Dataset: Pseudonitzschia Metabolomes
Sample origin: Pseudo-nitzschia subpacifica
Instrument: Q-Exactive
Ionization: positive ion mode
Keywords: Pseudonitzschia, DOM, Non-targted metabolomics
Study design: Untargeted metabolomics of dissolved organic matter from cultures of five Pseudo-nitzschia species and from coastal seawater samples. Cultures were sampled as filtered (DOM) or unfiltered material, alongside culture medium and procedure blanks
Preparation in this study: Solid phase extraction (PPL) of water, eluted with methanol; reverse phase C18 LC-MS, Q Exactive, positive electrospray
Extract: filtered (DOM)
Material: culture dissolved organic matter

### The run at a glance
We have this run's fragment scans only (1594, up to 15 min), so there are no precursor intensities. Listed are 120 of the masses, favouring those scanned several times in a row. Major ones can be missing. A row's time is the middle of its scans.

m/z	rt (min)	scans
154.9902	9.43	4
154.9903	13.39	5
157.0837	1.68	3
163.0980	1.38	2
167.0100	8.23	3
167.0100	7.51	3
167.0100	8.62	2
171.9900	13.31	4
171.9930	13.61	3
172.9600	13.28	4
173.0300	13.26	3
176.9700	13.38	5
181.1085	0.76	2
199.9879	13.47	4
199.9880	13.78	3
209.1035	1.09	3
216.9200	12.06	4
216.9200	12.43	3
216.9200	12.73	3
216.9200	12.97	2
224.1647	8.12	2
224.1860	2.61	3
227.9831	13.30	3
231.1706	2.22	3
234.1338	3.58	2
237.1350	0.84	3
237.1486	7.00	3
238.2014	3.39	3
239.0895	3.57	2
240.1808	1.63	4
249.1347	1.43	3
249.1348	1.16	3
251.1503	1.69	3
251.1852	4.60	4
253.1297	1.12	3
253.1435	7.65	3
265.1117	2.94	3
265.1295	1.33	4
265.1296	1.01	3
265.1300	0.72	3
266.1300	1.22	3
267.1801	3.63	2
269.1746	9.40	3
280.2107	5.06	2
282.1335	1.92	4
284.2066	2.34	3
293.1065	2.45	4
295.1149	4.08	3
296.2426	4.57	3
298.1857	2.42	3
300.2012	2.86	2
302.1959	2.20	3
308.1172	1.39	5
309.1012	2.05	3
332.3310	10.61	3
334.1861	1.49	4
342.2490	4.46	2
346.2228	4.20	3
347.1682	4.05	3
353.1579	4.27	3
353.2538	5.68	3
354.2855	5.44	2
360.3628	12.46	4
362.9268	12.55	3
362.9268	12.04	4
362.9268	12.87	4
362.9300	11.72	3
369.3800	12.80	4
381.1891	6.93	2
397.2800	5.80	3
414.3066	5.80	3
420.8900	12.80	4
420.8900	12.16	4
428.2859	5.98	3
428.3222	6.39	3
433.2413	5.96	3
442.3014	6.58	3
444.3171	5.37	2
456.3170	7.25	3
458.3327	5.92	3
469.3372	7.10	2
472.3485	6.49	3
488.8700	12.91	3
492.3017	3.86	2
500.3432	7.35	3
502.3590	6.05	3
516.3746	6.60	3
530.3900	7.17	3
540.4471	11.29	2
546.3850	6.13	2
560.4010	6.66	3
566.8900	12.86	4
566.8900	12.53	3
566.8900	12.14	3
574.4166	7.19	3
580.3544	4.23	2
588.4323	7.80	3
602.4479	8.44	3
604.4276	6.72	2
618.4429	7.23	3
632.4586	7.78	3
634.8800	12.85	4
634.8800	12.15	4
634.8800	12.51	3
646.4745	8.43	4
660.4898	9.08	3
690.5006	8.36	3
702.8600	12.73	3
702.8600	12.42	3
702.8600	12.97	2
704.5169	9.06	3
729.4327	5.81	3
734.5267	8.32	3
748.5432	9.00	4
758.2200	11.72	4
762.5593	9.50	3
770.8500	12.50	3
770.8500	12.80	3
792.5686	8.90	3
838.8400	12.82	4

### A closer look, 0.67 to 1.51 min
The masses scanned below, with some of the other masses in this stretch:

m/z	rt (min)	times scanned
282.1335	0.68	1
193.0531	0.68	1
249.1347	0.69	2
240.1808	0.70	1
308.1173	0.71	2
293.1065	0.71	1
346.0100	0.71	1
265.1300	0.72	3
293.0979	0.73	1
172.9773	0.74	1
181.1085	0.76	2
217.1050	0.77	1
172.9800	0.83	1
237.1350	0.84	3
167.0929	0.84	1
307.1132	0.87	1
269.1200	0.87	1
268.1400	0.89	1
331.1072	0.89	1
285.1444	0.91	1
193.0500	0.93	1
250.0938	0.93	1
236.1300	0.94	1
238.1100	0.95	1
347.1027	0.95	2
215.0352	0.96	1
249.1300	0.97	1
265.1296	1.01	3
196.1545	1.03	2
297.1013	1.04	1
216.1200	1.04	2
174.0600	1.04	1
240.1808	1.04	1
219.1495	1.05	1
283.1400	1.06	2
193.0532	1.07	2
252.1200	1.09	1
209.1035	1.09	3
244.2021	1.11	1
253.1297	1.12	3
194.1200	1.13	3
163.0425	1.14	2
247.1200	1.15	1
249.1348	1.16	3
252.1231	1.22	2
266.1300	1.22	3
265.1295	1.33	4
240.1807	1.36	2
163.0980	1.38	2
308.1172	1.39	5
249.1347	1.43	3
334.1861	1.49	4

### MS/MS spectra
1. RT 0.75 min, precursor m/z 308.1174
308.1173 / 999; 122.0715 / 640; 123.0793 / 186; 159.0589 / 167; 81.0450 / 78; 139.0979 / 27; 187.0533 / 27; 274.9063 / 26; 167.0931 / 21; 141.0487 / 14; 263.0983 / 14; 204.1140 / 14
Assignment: Ion formula C13H18N5O2S+; adduct and structure open. Estimated probability 0.91.
Fragment ions: 308.1173 = precursor; 187.0533 = C7H11N2O2S+ (C6H7N3 lost); 159.0589 = C6H11N2OS+ (C7H7N3O lost); 139.0979 = C6H11N4+ (C7H7NO2S lost); 123.0793 = C6H9N3+•; 122.0715 = C6H8N3+ (C7H10N2O2S lost); 81.0450 = C4H5N2+

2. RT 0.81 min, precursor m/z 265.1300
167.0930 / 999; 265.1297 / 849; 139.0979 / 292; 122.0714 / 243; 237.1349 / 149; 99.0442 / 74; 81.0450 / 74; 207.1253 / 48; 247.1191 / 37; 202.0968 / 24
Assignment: Likely formula C12H16N4O3 ([M+H]+, ion C12H17N4O3+). Estimated probability 0.76.
Fragment ions: 265.1297 = precursor; 237.1349 = C11H17N4O2+ (CO lost); 167.0930 = C7H11N4O+ (C5H6O2 lost); 139.0979 = C6H11N4+ (C6H6O3 lost); 122.0714 = C6H8N3+ (C6H9NO3 lost); 99.0442 = C5H7O2+ (C7H10N4O lost); 81.0450 = C4H5N2+ (C8H12N2O3 lost)

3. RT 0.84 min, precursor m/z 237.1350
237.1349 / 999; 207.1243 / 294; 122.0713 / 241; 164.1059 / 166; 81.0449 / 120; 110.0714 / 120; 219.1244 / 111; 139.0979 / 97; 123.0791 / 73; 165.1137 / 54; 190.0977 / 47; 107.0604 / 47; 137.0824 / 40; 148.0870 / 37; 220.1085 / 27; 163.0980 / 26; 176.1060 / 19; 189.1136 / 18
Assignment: Ion formula C11H17N4O2+; adduct and structure open. Estimated probability 0.98.
Fragment ions: 237.1349 = precursor; 220.1085 = C11H14N3O2+ (NH3 lost); 219.1244 = C11H15N4O+ (H2O lost); 207.1243 = C10H15N4O+ (CH2O lost); 190.0977 = C10H12N3O+ (CH5NO lost); 189.1136 = C10H13N4+ (CH4O2 lost); 165.1137 = C8H13N4+ (C3H4O2 lost); 164.1059 = C8H12N4+•; 163.0980 = C8H11N4+ (C3H6O2 lost); 148.0870 = C8H10N3+ (C3H7NO2 lost); 139.0979 = C6H11N4+ (C5H6O2 lost); 137.0824 = C6H9N4+ (C5H8O2 lost); 123.0791 = C6H9N3+•; 122.0713 = C6H8N3+ (C5H9NO2 lost); 110.0714 = C5H8N3+ (C6H9NO2 lost); 107.0604 = C6H7N2+ (C5H10N2O2 lost); 81.0449 = C4H5N2+ (C7H12N2O2 lost)

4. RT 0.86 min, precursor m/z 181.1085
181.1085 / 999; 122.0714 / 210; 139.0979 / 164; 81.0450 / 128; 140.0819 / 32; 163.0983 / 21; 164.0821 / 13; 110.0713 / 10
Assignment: Ion formula C8H13N4O+; adduct and structure open. Estimated probability 1.00. Class: Diazines.
Fragment ions: 181.1085 = precursor; 164.0821 = C8H10N3O+ (NH3 lost); 163.0983 = C8H11N4+ (H2O lost); 140.0819 = C6H10N3O+ (C2H3N lost); 139.0979 = C6H11N4+ (C2H2O lost); 122.0714 = C6H8N3+ (C2H5NO lost); 110.0713 = C5H8N3+ (C3H5NO lost); 81.0450 = C4H5N2+ (C4H8N2O lost)

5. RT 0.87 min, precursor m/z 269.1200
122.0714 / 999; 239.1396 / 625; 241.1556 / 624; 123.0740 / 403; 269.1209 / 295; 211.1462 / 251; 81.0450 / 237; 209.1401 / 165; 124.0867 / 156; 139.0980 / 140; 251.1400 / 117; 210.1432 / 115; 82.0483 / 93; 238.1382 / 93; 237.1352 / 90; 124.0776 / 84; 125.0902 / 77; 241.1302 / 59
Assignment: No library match. No formula scored well. By mass alone: 139.0980 C6H11N4+, 124.0867 C6H10N3+, 122.0714 C6H8N3+.

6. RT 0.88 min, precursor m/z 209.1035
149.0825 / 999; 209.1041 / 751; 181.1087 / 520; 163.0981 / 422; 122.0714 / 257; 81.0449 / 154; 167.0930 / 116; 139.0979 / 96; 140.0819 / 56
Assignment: Ion formula C9H13N4O2+; adduct and structure open. Estimated probability 0.99.
Fragment ions: 209.1041 = precursor; 181.1087 = C8H13N4O+ (CO lost); 167.0930 = C7H11N4O+ (C2H2O lost); 163.0981 = C8H11N4+ (CH2O2 lost); 149.0825 = C7H9N4+ (C2H4O2 lost); 140.0819 = C6H10N3O+ (C3H3NO lost); 139.0979 = C6H11N4+ (C3H2O2 lost); 122.0714 = C6H8N3+ (C3H5NO2 lost); 81.0449 = C4H5N2+ (C5H8N2O2 lost)

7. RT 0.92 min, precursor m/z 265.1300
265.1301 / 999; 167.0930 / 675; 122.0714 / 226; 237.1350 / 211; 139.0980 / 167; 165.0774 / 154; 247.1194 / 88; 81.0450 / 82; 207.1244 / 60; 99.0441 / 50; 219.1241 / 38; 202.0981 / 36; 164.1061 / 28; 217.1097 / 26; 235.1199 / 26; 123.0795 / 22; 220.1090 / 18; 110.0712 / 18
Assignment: Ion formula probably C12H17N4O3+. Estimated probability 0.61.
Fragment ions: 265.1301 = precursor; 247.1194 = C12H15N4O2+ (H2O lost); 237.1350 = C11H17N4O2+ (CO lost); 219.1241 = C11H15N4O+ (CH2O2 lost); 207.1244 = C10H15N4O+ (C2H2O2 lost); 202.0981 = C11H12N3O+ (CH5NO2 lost); 167.0930 = C7H11N4O+ (C5H6O2 lost); 165.0774 = C7H9N4O+ (C5H8O2 lost); 139.0980 = C6H11N4+ (C6H6O3 lost); 122.0714 = C6H8N3+ (C6H9NO3 lost); 99.0441 = C5H7O2+ (C7H10N4O lost); 81.0450 = C4H5N2+ (C8H12N2O3 lost)

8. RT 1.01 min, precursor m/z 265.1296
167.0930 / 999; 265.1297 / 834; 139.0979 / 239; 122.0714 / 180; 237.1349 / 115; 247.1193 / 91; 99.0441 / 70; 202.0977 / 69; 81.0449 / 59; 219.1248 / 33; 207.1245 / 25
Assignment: Ion formula C12H17N4O3+; adduct and structure open. Estimated probability 1.00.
Fragment ions: 265.1297 = precursor; 247.1193 = C12H15N4O2+ (H2O lost); 237.1349 = C11H17N4O2+ (CO lost); 202.0977 = C11H12N3O+ (CH5NO2 lost); 167.0930 = C7H11N4O+ (C5H6O2 lost); 139.0979 = C6H11N4+ (C6H6O3 lost); 122.0714 = C6H8N3+ (C6H9NO3 lost); 99.0441 = C5H7O2+ (C7H10N4O lost); 81.0449 = C4H5N2+ (C8H12N2O3 lost)

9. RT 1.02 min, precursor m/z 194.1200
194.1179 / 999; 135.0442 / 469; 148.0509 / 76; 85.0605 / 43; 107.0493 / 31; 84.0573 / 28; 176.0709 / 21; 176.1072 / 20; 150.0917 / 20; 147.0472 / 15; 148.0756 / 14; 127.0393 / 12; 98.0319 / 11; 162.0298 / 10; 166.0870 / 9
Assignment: Ion formula C11H16NO2+; adduct and structure open. Estimated probability 0.92.
Fragment ions: 194.1179 = precursor; 176.1072 = C11H14NO+ (H2O lost); 150.0917 = C9H12NO+ (C2H4O lost); 135.0442 = C8H7O2+ (C3H9N lost); 107.0493 = C7H7O+ (C4H9NO lost)

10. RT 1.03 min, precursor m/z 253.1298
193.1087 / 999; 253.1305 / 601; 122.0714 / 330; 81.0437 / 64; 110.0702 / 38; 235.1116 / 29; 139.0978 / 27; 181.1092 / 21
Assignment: Ion formula C11H17N4O3+; adduct and structure open. Estimated probability 0.99. Class: Diazines.
Fragment ions: 253.1305 = precursor; 193.1087 = C9H13N4O+ (C2H4O2 lost); 122.0714 = C6H8N3+ (C5H9NO3 lost)
Candidates for C11H16N4O3 [M+H]+, with the chance of each: CC(=O)OCCC(=O)NCc1cnc(C)nc1N (in silico) 13%; not listed 87%

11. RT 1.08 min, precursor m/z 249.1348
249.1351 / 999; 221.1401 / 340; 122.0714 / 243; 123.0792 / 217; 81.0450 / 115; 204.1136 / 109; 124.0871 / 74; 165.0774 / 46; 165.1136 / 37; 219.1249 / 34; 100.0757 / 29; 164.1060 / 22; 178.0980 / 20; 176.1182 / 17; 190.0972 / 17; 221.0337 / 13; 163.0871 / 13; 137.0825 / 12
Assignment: Likely formula C12H16N4O2 ([M+H]+, ion C12H17N4O2+). Estimated probability 0.85. Class: Diazines.
Fragment ions: 249.1351 = precursor; 219.1249 = C11H15N4O+ (CH2O lost); 204.1136 = C11H14N3O+ (CH3NO lost); 190.0972 = C10H12N3O+ (C2H5NO lost); 178.0980 = C9H12N3O+ (C3H5NO lost); 176.1182 = C10H14N3+ (C2H3NO2 lost); 165.1136 = C8H13N4+ (C4H4O2 lost); 165.0774 = C7H9N4O+ (C5H8O lost); 124.0871 = C6H10N3+ (C6H7NO2 lost); 123.0792 = C6H9N3+•; 122.0714 = C6H8N3+ (C6H9NO2 lost); 100.0757 = C5H10NO+ (C7H7N3O lost); 81.0450 = C4H5N2+ (C8H12N2O2 lost)
Candidates for C12H16N4O2 [M+H]+, with the chance of each: CC(=CC=CO)N(C=O)Cc1cnc(C)nc1N (in silico) 13%; not listed 87%

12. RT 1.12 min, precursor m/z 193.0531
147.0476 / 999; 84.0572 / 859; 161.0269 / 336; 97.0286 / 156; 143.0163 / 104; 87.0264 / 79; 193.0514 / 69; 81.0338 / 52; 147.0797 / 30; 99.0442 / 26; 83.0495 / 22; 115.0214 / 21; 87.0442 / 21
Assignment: Likely formula C7H12O4S ([M+H]+, ion C7H13O4S+). Estimated probability 0.94.
Fragment ions: 193.0514 = precursor; 161.0269 = C6H9O3S+ (CH4O lost); 147.0476 = C6H11O2S+ (CH2O2 lost); 143.0163 = C6H7O2S+; 97.0286 = C5H5O2+; 87.0264 = C4H7S+ (C3H6O4 lost); 81.0338 = C5H5O+

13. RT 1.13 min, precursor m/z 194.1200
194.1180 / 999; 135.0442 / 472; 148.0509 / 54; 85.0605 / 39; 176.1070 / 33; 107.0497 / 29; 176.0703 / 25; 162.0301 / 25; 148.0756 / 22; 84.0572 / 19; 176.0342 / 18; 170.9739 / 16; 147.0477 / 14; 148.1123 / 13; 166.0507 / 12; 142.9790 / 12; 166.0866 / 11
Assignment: Ion formula C11H16NO2+; adduct and structure open. Estimated probability 0.92.
Fragment ions: 194.1180 = precursor; 176.1070 = C11H14NO+ (H2O lost); 148.0756 = C9H10NO+ (C2H6O lost); 135.0442 = C8H7O2+ (C3H9N lost); 107.0497 = C7H7O+ (C4H9NO lost)

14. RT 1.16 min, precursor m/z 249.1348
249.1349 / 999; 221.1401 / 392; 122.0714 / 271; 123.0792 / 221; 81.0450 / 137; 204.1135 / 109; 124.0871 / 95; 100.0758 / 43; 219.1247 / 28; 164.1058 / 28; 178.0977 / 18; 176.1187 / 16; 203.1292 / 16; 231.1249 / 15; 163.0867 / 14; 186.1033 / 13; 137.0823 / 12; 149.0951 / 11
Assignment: Likely formula C12H16N4O2 ([M+H]+, ion C12H17N4O2+). Estimated probability 0.85.
Fragment ions: 249.1349 = precursor; 219.1247 = C11H15N4O+ (CH2O lost); 204.1135 = C11H14N3O+ (CH3NO lost); 203.1292 = C11H15N4+ (CH2O2 lost); 178.0977 = C9H12N3O+ (C3H5NO lost); 176.1187 = C10H14N3+ (C2H3NO2 lost); 124.0871 = C6H10N3+ (C6H7NO2 lost); 123.0792 = C6H9N3+•; 122.0714 = C6H8N3+ (C6H9NO2 lost); 100.0758 = C5H10NO+ (C7H7N3O lost); 81.0450 = C4H5N2+ (C8H12N2O2 lost)
Candidates for C12H16N4O2 [M+H]+, with the chance of each: CC(=CC=CO)N(C=O)Cc1cnc(C)nc1N (in silico) 13%; not listed 87%

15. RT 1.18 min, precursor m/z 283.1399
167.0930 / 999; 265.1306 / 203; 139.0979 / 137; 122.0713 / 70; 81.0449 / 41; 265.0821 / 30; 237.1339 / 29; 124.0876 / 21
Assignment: Likely formula C12H18N4O4 ([M+H]+, ion C12H19N4O4+). Estimated probability 0.73.
Fragment ions: 265.1306 = C12H17N4O3+ (H2O lost); 167.0930 = C7H11N4O+ (C5H8O3 lost); 139.0979 = C6H11N4+ (C6H8O4 lost); 122.0713 = C6H8N3+ (C6H11NO4 lost); 81.0449 = C4H5N2+
Candidates for C12H18N4O4 [M+H]+, with the chance of each: Cc1ncc(CN(C=O)C2CC(O)C(CO)O2)c(N)n1 (in silico) 5%; CN1CN(C2CC(O)C(CO)O2)c2c1c(=O)ncn2C 5%; CC1=NCC(O)c2ncn(C3CC(O)C(CO)O3)c2N1 3%; not listed 87%

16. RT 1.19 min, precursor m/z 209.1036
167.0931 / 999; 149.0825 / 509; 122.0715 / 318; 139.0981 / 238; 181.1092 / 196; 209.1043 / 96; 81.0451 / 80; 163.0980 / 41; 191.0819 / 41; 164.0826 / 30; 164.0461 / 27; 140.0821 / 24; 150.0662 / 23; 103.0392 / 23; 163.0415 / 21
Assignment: Ion formula C9H13N4O2+; adduct and structure open. Estimated probability 0.99.
Fragment ions: 209.1043 = precursor; 181.1092 = C8H13N4O+ (CO lost); 167.0931 = C7H11N4O+ (C2H2O lost); 163.0980 = C8H11N4+ (CH2O2 lost); 149.0825 = C7H9N4+ (C2H4O2 lost); 139.0981 = C6H11N4+ (C3H2O2 lost); 122.0715 = C6H8N3+ (C3H5NO2 lost); 81.0451 = C4H5N2+ (C5H8N2O2 lost)

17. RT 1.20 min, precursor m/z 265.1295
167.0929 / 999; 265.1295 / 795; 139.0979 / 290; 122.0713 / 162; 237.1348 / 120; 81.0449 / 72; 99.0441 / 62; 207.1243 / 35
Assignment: Ion formula C12H17N4O3+; adduct and structure open. Estimated probability 1.00.
Fragment ions: 265.1295 = precursor; 237.1348 = C11H17N4O2+ (CO lost); 167.0929 = C7H11N4O+ (C5H6O2 lost); 139.0979 = C6H11N4+ (C6H6O3 lost); 122.0713 = C6H8N3+ (C6H9NO3 lost); 99.0441 = C5H7O2+ (C7H10N4O lost); 81.0449 = C4H5N2+ (C8H12N2O3 lost)

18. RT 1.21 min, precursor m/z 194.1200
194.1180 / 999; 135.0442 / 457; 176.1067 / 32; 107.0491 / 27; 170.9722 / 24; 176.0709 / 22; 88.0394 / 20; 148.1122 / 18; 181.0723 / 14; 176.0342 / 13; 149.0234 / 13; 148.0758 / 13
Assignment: Ion formula C11H16NO2+; adduct and structure open. Estimated probability 0.92.
Fragment ions: 194.1180 = precursor; 176.1067 = C11H14NO+ (H2O lost); 135.0442 = C8H7O2+ (C3H9N lost); 107.0491 = C7H7O+ (C4H9NO lost); 88.0394 = C3H6NO2+ (C8H10 lost)

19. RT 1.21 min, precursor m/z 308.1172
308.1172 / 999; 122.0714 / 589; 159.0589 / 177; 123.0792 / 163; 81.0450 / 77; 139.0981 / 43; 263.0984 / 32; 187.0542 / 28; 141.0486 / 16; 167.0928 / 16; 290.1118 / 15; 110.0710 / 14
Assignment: Ion formula C13H18N5O2S+; adduct and structure open. Estimated probability 0.91.
Fragment ions: 308.1172 = precursor; 187.0542 = C7H11N2O2S+ (C6H7N3 lost); 159.0589 = C6H11N2OS+ (C7H7N3O lost); 139.0981 = C6H11N4+ (C7H7NO2S lost); 123.0792 = C6H9N3+•; 122.0714 = C6H8N3+ (C7H10N2O2S lost); 81.0450 = C4H5N2+

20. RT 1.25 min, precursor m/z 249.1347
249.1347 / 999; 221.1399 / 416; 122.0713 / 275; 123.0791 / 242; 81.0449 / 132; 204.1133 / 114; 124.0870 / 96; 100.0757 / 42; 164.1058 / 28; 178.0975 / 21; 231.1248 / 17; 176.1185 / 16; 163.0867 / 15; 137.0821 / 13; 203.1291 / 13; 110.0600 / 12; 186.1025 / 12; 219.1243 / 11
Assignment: Likely formula C12H16N4O2 ([M+H]+, ion C12H17N4O2+). Estimated probability 0.85.
Fragment ions: 249.1347 = precursor; 231.1248 = C12H15N4O+ (H2O lost); 204.1133 = C11H14N3O+ (CH3NO lost); 178.0975 = C9H12N3O+ (C3H5NO lost); 124.0870 = C6H10N3+ (C6H7NO2 lost); 123.0791 = C6H9N3+•; 122.0713 = C6H8N3+ (C6H9NO2 lost); 100.0757 = C5H10NO+ (C7H7N3O lost); 81.0449 = C4H5N2+ (C8H12N2O2 lost)
Candidates for C12H16N4O2 [M+H]+, with the chance of each: CC(=CC=CO)N(C=O)Cc1cnc(C)nc1N (in silico) 13%; not listed 87%

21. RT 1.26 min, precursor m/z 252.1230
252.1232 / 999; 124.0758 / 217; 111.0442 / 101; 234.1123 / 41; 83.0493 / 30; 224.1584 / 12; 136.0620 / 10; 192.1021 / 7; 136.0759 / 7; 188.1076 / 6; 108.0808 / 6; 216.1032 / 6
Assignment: Likely formula C13H17NO4 ([M+H]+, ion C13H18NO4+). Estimated probability 0.76.
Fragment ions: 252.1232 = precursor; 234.1123 = C13H16NO3+ (H2O lost); 124.0758 = C7H10NO+ (C6H8O3 lost); 111.0442 = C6H7O2+ (C7H11NO2 lost); 83.0493 = C5H7O+ (C8H11NO3 lost)

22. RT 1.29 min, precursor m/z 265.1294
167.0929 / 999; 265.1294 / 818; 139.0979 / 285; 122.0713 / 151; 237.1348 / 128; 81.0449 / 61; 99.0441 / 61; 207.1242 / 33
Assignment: Likely formula C12H16N4O3 ([M+H]+, ion C12H17N4O3+). Estimated probability 0.75.
Fragment ions: 265.1294 = precursor; 237.1348 = C11H17N4O2+ (CO lost); 167.0929 = C7H11N4O+ (C5H6O2 lost); 139.0979 = C6H11N4+ (C6H6O3 lost); 122.0713 = C6H8N3+ (C6H9NO3 lost); 99.0441 = C5H7O2+ (C7H10N4O lost); 81.0449 = C4H5N2+ (C8H12N2O3 lost)

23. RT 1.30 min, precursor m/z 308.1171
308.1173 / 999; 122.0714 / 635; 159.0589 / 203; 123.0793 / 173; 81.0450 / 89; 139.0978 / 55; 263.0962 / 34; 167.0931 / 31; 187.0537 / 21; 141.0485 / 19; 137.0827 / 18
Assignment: Ion formula C13H18N5O2S+; adduct and structure open. Estimated probability 0.91.
Fragment ions: 308.1173 = precursor; 263.0962 = C12H15N4OS+ (CH3NO lost); 167.0931 = C7H11N4O+ (C6H7NOS lost); 159.0589 = C6H11N2OS+ (C7H7N3O lost); 139.0978 = C6H11N4+ (C7H7NO2S lost); 123.0793 = C6H9N3+•; 122.0714 = C6H8N3+ (C7H10N2O2S lost); 81.0450 = C4H5N2+

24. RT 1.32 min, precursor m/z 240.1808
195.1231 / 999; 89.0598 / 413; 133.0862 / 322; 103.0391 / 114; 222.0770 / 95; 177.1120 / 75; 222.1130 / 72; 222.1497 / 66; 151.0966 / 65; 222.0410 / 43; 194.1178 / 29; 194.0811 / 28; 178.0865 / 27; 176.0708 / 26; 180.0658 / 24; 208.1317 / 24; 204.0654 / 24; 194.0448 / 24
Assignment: Likely formula C10H22O5 ([M+NH4]+, ion C10H26NO5+). Estimated probability 0.93. Class: Organooxygen compounds.
Fragment ions: 195.1231 = C8H19O5+ (C2H7N lost); 177.1120 = C8H17O4+; 151.0966 = C6H15O4+ (C4H11NO lost); 103.0391 = C4H7O3+; 89.0598 = C4H9O2+
Candidates for C10H22O5 [M+NH4]+, with the chance of each: 3,6,9,12-Tetraoxatetradecan-1-ol, CCOCCOCCOCCOCCO 43%; not listed 57%

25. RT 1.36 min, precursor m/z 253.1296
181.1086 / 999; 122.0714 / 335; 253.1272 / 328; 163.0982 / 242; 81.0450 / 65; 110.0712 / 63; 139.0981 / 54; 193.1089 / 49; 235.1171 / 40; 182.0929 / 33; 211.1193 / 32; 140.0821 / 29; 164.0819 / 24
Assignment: Likely formula C11H16N4O3 ([M+H]+, ion C11H17N4O3+). Estimated probability 0.75.
Fragment ions: 253.1272 = precursor; 193.1089 = C9H13N4O+ (C2H4O2 lost); 181.1086 = C8H13N4O+ (C3H4O2 lost); 163.0982 = C8H11N4+ (C3H6O3 lost); 139.0981 = C6H11N4+ (C5H6O3 lost); 122.0714 = C6H8N3+ (C5H9NO3 lost); 110.0712 = C5H8N3+ (C6H9NO3 lost); 81.0450 = C4H5N2+ (C7H12N2O3 lost)

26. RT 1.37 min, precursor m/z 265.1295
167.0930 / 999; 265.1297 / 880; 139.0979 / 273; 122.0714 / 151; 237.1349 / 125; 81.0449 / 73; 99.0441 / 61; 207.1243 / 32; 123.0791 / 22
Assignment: Ion formula C12H17N4O3+; adduct and structure open. Estimated probability 1.00.
Fragment ions: 265.1297 = precursor; 237.1349 = C11H17N4O2+ (CO lost); 167.0930 = C7H11N4O+ (C5H6O2 lost); 139.0979 = C6H11N4+ (C6H6O3 lost); 122.0714 = C6H8N3+ (C6H9NO3 lost); 99.0441 = C5H7O2+ (C7H10N4O lost); 81.0449 = C4H5N2+ (C8H12N2O3 lost)

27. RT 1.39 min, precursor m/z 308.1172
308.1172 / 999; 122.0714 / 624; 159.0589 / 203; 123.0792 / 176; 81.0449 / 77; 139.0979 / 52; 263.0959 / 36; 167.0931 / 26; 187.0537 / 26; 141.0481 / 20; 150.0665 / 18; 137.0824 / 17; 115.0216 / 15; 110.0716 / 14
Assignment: Ion formula C13H18N5O2S+; adduct and structure open. Estimated probability 0.91.
Fragment ions: 308.1172 = precursor; 263.0959 = C12H15N4OS+ (CH3NO lost); 187.0537 = C7H11N2O2S+ (C6H7N3 lost); 167.0931 = C7H11N4O+ (C6H7NOS lost); 159.0589 = C6H11N2OS+ (C7H7N3O lost); 139.0979 = C6H11N4+ (C7H7NO2S lost); 123.0792 = C6H9N3+•; 122.0714 = C6H8N3+ (C7H10N2O2S lost); 81.0449 = C4H5N2+

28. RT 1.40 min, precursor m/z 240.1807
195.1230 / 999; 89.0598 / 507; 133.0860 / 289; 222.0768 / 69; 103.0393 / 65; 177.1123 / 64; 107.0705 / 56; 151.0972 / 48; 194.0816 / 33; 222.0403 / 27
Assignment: Likely formula C10H22O5 ([M+NH4]+, ion C10H26NO5+). Estimated probability 0.94. Class: Organooxygen compounds.
Fragment ions: 195.1230 = C8H19O5+ (C2H7N lost); 177.1123 = C8H17O4+; 151.0972 = C6H15O4+ (C4H11NO lost); 107.0705 = C4H11O3+ (C6H15NO2 lost); 103.0393 = C4H7O3+; 89.0598 = C4H9O2+
Candidates for C10H22O5 [M+NH4]+, with the chance of each: 3,6,9,12-Tetraoxatetradecan-1-ol, CCOCCOCCOCCOCCO 43%; not listed 57%

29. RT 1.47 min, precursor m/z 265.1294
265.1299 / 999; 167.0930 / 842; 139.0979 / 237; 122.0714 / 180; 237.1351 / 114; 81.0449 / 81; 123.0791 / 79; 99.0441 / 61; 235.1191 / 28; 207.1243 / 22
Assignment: Ion formula C12H17N4O3+; adduct and structure open. Estimated probability 1.00.
Fragment ions: 265.1299 = precursor; 237.1351 = C11H17N4O2+ (CO lost); 167.0930 = C7H11N4O+ (C5H6O2 lost); 139.0979 = C6H11N4+ (C6H6O3 lost); 122.0714 = C6H8N3+ (C6H9NO3 lost); 99.0441 = C5H7O2+ (C7H10N4O lost); 81.0449 = C4H5N2+ (C8H12N2O3 lost)

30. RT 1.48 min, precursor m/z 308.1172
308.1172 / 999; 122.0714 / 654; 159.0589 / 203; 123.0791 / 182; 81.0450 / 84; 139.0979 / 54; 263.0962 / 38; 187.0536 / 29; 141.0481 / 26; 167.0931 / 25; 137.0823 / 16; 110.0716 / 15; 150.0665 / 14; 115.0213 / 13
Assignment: Ion formula C13H18N5O2S+; adduct and structure open. Estimated probability 0.91.
Fragment ions: 308.1172 = precursor; 263.0962 = C12H15N4OS+ (CH3NO lost); 187.0536 = C7H11N2O2S+ (C6H7N3 lost); 159.0589 = C6H11N2OS+ (C7H7N3O lost); 141.0481 = C6H9N2S+ (C7H9N3O2 lost); 139.0979 = C6H11N4+ (C7H7NO2S lost); 123.0791 = C6H9N3+•; 122.0714 = C6H8N3+ (C7H10N2O2S lost); 81.0450 = C4H5N2+

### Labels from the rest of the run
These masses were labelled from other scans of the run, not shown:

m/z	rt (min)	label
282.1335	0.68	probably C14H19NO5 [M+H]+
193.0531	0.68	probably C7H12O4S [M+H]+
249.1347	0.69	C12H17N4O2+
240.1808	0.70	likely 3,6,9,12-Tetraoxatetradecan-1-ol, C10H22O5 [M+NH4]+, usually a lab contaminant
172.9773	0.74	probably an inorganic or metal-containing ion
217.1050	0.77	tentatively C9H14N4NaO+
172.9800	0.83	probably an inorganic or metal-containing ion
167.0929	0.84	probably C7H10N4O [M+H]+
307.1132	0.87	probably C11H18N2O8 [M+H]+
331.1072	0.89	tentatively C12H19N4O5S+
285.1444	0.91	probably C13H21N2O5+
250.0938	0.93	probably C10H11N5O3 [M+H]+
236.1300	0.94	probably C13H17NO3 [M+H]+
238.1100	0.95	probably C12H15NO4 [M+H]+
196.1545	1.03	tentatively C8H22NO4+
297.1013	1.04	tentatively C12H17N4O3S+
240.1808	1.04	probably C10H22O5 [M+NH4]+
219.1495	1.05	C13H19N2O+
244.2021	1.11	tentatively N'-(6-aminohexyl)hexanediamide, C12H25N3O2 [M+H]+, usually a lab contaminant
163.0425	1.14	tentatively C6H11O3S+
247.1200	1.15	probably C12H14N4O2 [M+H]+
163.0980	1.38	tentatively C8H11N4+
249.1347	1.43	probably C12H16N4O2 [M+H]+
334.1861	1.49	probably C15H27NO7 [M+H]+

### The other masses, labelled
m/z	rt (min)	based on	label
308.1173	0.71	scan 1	C13H18N5O2S+
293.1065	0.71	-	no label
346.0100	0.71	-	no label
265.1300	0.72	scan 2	probably C12H16N4O3 [M+H]+
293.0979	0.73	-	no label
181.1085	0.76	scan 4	C8H13N4O+
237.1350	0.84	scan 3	C11H17N4O2+
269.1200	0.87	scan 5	no label
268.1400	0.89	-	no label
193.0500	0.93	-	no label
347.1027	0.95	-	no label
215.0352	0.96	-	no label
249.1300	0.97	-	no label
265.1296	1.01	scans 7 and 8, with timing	probably [M+H-H2O]+ of the molecule that gives 283.1400 (C12H18N4O4)
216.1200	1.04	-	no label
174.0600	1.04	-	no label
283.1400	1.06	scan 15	probably C12H18N4O4 [M+H]+
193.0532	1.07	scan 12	probably C7H12O4S [M+H]+
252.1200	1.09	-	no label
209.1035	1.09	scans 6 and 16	C9H13N4O2+
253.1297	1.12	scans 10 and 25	probably C11H16N4O3 [M+H]+
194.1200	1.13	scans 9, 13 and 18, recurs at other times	C11H16NO2+ (perhaps background, or a peak's tail)
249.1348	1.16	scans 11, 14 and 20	probably C12H16N4O2 [M+H]+
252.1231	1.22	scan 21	probably C13H17NO4 [M+H]+
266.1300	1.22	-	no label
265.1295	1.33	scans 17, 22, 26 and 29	probably C12H16N4O3 [M+H]+
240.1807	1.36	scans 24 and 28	probably C10H22O5 [M+NH4]+
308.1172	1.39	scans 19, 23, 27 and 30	C13H18N5O2S+

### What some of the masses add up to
- At 1.06 min, 2 masses probably come from one molecule, C12H18N4O4: 283.1400 [M+H]+ and 265.1296 [M+H-H2O]+.